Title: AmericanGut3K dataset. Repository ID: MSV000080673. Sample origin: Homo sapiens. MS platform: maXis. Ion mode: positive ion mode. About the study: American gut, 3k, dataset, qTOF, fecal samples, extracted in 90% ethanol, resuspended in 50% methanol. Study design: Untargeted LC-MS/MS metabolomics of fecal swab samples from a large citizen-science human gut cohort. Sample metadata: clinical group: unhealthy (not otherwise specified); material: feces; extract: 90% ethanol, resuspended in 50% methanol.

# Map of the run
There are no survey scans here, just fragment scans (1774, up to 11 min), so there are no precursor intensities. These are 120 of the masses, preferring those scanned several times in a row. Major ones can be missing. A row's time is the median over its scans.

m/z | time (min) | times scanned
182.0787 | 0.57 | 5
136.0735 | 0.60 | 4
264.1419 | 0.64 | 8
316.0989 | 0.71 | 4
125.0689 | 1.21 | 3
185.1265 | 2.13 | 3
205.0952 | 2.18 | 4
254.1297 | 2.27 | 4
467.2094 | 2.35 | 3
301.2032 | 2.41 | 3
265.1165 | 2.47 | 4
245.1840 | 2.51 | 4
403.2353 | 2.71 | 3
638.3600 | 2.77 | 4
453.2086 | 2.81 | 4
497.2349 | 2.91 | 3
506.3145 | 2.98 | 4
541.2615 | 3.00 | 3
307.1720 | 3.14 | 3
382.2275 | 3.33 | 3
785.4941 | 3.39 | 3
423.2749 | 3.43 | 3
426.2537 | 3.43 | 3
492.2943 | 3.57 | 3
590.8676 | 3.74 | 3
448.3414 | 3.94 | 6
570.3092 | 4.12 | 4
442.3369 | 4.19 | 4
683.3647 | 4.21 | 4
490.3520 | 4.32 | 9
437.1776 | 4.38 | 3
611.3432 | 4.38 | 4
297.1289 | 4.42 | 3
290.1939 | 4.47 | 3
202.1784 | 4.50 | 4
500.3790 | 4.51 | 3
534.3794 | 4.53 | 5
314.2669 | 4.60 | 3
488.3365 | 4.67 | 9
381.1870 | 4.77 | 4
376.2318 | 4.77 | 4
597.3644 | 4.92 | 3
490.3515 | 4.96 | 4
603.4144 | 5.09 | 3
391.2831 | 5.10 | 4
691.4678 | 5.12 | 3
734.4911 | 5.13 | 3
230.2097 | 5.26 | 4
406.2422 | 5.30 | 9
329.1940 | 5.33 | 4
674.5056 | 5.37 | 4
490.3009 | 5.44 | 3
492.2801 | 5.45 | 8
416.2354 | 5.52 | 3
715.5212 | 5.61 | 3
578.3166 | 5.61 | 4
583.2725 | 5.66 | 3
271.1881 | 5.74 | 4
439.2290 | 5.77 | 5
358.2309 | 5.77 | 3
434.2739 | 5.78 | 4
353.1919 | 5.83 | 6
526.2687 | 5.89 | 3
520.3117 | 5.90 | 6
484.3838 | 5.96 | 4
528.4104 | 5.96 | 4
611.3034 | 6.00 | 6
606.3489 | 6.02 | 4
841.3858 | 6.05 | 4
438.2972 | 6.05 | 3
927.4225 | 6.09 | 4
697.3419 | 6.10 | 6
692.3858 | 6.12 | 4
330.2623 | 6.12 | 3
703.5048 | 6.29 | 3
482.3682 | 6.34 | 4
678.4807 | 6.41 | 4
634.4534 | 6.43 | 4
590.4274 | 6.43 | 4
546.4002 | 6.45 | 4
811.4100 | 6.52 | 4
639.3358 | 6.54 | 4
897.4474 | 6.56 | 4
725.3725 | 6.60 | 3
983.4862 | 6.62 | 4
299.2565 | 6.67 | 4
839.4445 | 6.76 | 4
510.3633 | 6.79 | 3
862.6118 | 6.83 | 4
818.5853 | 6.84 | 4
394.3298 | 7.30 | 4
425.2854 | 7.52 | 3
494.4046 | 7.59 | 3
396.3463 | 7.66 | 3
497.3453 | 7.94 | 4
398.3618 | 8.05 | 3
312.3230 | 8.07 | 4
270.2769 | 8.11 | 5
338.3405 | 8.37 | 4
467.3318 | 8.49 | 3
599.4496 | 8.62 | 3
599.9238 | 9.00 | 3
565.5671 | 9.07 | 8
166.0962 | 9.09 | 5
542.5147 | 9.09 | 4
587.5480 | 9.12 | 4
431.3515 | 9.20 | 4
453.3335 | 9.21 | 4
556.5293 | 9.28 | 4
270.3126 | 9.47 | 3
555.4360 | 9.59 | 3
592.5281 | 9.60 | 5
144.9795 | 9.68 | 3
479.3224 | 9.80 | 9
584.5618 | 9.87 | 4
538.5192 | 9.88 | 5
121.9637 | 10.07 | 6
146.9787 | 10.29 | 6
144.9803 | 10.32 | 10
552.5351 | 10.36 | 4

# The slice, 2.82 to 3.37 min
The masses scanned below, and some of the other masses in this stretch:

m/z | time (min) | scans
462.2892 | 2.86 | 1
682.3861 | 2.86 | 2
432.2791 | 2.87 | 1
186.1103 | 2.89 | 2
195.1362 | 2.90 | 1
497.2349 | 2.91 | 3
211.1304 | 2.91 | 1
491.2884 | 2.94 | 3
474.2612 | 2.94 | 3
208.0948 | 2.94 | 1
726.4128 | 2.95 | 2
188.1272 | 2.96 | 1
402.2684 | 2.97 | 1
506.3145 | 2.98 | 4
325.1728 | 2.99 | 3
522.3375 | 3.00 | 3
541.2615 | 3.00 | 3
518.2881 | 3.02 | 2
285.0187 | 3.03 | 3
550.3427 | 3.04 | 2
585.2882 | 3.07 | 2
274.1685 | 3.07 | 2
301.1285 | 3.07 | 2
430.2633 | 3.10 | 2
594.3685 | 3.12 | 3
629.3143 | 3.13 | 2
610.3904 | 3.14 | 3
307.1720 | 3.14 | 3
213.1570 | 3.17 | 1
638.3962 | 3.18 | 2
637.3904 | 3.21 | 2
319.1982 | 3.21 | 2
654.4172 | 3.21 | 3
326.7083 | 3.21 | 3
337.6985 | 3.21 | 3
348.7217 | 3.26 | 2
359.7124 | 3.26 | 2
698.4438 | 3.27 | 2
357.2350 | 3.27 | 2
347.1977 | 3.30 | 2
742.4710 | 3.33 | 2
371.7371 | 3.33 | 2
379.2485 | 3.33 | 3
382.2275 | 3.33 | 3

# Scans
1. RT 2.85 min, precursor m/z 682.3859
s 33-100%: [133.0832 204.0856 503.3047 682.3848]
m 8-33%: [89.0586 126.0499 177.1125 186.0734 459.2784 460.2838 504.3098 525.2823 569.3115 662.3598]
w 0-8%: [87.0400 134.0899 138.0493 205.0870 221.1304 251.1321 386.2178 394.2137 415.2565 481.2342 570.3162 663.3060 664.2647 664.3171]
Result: The ion is C28H60NO17+. Class: Organooxygen compounds. A better scan would help confirm this.
Assigned peaks:
  89.0586 C4H9O2+
  204.0856 C8H14NO5+
  459.2784 C20H43O11+
  503.3047 C22H47O12+
  682.3848 C28H60NO17+ (precursor)

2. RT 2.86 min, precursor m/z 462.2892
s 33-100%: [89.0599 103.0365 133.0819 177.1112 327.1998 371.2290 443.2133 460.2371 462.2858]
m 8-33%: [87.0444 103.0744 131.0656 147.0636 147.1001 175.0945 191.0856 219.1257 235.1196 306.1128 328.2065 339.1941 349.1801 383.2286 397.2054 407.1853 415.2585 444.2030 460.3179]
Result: By mass alone: 89.0599 C4H9O2+, 87.0444 C4H7O2+.

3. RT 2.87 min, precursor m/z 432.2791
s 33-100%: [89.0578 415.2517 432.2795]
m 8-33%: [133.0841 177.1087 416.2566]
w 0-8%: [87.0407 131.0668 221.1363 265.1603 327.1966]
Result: Ion formula probably C18H42NO10+. This ion alone may not settle the call.
Assigned peaks:
  415.2517 C18H39O10+ (NH3 lost)
  432.2795 C18H42NO10+ (precursor)

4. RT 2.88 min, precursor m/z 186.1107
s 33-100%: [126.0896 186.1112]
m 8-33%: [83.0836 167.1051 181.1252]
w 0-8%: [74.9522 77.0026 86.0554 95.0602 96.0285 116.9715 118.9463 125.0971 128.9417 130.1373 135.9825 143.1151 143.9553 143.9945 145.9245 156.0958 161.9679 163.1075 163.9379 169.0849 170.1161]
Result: Precursor loses C2H4O2 to 126.0896.

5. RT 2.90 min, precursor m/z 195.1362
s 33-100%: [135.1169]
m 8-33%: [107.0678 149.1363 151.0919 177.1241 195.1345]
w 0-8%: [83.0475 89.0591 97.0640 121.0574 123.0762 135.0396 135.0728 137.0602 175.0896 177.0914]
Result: By mass alone: 135.1169 C10H15+, 89.0591 C4H9O2+.

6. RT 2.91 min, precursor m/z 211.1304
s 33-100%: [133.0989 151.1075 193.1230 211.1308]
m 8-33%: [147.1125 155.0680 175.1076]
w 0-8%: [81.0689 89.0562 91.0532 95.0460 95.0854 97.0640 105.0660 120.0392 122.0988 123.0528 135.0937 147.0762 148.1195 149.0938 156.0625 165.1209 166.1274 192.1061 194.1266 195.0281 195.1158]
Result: Precursor loses C4H8 to 155.0680. By mass alone: 147.1125 C6H15N2O2+, 81.0689 C6H9+.

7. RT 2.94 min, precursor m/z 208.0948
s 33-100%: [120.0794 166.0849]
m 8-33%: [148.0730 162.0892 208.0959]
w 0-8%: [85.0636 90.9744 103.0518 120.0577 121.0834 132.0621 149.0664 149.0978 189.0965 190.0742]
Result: Likely formula C9H15NO3 ([M+Na]+, ion C9H15NNaO3+). This ion alone may not settle the call.
Assigned peaks:
  85.0636 C5H9O+
  148.0730 C7H11NNaO+ (C2H4O2 lost)
  162.0892 C8H13NNaO+ (CH2O2 lost)
  166.0849 C9H12NO2+
  208.0959 C9H15NNaO3+ (precursor)

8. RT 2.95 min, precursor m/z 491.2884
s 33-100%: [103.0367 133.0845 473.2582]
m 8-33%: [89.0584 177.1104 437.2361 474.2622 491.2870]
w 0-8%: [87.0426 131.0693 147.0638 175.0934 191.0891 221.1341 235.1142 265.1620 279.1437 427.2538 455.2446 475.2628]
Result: Ion formula probably C28H44O5P+. The call may need more than this one scan.

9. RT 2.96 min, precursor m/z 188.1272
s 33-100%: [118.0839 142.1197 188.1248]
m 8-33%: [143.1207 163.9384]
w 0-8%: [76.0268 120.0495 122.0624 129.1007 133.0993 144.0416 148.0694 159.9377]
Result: The ion is C9H18NO3+. A better scan would help confirm this. Much of the strong signal is not assigned to this ion.

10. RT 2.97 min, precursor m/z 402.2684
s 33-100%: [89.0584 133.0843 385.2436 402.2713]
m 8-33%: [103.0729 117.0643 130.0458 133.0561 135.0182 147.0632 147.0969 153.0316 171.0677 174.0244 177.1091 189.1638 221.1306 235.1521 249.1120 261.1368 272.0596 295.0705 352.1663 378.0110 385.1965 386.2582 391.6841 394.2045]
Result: [M+NH4]+ of C17H36O9, probably COCCOCCOCCOCCOCCOCCOCCOCCO.

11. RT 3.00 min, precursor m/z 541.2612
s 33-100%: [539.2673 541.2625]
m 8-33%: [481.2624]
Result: Ion formula probably C22H46KO12+. A better scan would help confirm this.

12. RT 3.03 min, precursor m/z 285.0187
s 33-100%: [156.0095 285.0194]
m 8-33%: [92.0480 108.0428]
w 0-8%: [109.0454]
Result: [M+H]+ of C10H9ClN4O2S; probably Sulfachloropyridazine, Nc1ccc(S(=O)(=O)Nc2ccc(Cl)nn2)cc1 or a near isomer. Class: Benzene and substituted derivatives. A better scan would help confirm this.
Assigned peaks:
  108.0428 C4H4N4+•
  156.0095 C4H4N4OS+•
  285.0194 C10H10ClN4O2S+ (precursor)

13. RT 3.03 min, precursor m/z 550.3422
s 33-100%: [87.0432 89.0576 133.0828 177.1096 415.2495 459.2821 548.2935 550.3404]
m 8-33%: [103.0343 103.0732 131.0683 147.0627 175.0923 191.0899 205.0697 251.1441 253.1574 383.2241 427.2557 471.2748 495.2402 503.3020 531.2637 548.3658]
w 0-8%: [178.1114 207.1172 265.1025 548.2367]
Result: The ion is C23H52NO13+. A better scan would help confirm this. Much of the strong signal is not assigned to this ion.

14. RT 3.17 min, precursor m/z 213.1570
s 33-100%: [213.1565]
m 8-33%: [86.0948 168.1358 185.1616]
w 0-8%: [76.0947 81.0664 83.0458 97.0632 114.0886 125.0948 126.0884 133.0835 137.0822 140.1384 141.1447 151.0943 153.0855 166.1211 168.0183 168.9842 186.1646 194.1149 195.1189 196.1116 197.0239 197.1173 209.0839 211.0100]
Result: Precursor loses CO to 185.1616, CH3NO to 168.1358.

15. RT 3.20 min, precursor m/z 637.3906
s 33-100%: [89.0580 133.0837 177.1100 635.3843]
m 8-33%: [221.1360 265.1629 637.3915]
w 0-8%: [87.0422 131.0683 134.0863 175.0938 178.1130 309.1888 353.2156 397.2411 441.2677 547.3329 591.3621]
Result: Ion formula probably C28H59O15+. The selected precursor is its M+2 isotope peak.

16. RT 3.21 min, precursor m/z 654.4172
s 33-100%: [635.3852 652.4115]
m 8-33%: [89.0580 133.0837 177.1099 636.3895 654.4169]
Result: [M+NH4]+ of C28H58O15, probably HO-PEG14-OH, OCCOCCOCCOCCOCCOCCOCCOCCOCCOCCOCCOCCOCCOCCO. The selected precursor is its M+2 isotope peak.

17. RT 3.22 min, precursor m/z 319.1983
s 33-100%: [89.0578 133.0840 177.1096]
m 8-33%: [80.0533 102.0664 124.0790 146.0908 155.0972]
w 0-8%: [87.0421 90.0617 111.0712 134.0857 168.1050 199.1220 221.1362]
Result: Ion formula probably C16H28N2NaO3+. This ion alone may not settle the call. Much of the strong signal is not assigned to this ion.

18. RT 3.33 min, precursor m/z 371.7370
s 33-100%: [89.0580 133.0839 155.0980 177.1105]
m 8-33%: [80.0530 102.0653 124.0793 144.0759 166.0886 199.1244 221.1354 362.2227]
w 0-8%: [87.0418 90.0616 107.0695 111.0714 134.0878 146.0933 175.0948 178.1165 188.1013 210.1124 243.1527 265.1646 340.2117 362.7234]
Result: By mass alone: 144.0759 C5H10N3O2+, 102.0653 C3H8N3O+.

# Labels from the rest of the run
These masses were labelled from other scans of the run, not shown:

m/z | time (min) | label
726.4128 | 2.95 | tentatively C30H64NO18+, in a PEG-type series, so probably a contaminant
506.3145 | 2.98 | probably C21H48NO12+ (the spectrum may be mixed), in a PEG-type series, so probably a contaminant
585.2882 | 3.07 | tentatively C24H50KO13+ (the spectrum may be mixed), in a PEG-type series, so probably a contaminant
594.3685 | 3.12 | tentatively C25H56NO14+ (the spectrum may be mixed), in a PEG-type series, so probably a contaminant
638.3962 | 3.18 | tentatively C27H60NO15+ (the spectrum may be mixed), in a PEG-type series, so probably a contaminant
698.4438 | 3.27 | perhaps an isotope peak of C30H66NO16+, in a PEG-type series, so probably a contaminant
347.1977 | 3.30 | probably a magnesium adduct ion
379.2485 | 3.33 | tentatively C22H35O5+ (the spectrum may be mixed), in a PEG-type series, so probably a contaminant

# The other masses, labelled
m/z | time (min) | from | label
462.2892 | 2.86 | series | likely an ethoxylated polymer, one of a series 44.026 Da apart in neutral mass
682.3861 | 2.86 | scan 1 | probably C28H60NO17+, in a PEG-type series, so probably a contaminant
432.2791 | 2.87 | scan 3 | tentatively C18H42NO10+
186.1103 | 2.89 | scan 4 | no label
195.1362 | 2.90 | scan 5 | no label
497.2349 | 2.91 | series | likely an ethoxylated polymer, one of a series 44.026 Da apart in neutral mass
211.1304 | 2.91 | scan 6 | no label
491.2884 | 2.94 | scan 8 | tentatively C28H44O5P+
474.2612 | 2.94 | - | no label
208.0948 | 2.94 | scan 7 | probably C9H15NO3 [M+Na]+
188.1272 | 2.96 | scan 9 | probably C9H18NO3+ (the spectrum may be mixed)
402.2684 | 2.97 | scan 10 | likely COCCOCCOCCOCCOCCOCCOCCOCCO, C17H36O9 [M+NH4]+, usually a lab contaminant
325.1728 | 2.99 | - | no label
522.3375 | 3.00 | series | likely an ethoxylated polymer, one of a series 44.026 Da apart in neutral mass
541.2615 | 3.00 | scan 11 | tentatively C22H46KO12+, in a PEG-type series, so probably a contaminant
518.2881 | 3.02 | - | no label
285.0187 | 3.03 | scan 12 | likely Sulfachloropyridazine or an isomer, C10H9ClN4O2S [M+H]+, often an added standard
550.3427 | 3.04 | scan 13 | probably C23H52NO13+ (the spectrum may be mixed), in a PEG-type series, so probably a contaminant
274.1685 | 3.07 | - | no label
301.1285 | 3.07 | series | likely an ethoxylated polymer, one of a series 44.026 Da apart in neutral mass
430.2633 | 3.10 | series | likely an ethoxylated polymer, one of a series 44.026 Da apart in neutral mass
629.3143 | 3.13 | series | likely an ethoxylated polymer, one of a series 44.026 Da apart in neutral mass
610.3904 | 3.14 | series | likely an ethoxylated polymer, one of a series 44.026 Da apart in neutral mass
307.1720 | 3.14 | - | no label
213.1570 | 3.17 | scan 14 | no label
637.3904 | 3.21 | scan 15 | perhaps an isotope peak of C28H59O15+
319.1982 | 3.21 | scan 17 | tentatively C16H28N2NaO3+ (the spectrum may be mixed)
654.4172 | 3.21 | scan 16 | perhaps an isotope peak of C28H62NO15+, in a PEG-type series, so probably a contaminant
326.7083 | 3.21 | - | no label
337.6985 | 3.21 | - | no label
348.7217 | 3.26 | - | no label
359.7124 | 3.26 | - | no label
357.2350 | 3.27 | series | likely an ethoxylated polymer, one of a series 44.026 Da apart in neutral mass
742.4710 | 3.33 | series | likely an ethoxylated polymer, one of a series 44.026 Da apart in neutral mass
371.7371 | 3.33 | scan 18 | no label
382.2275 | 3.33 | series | likely an ethoxylated polymer, one of a series 44.026 Da apart in neutral mass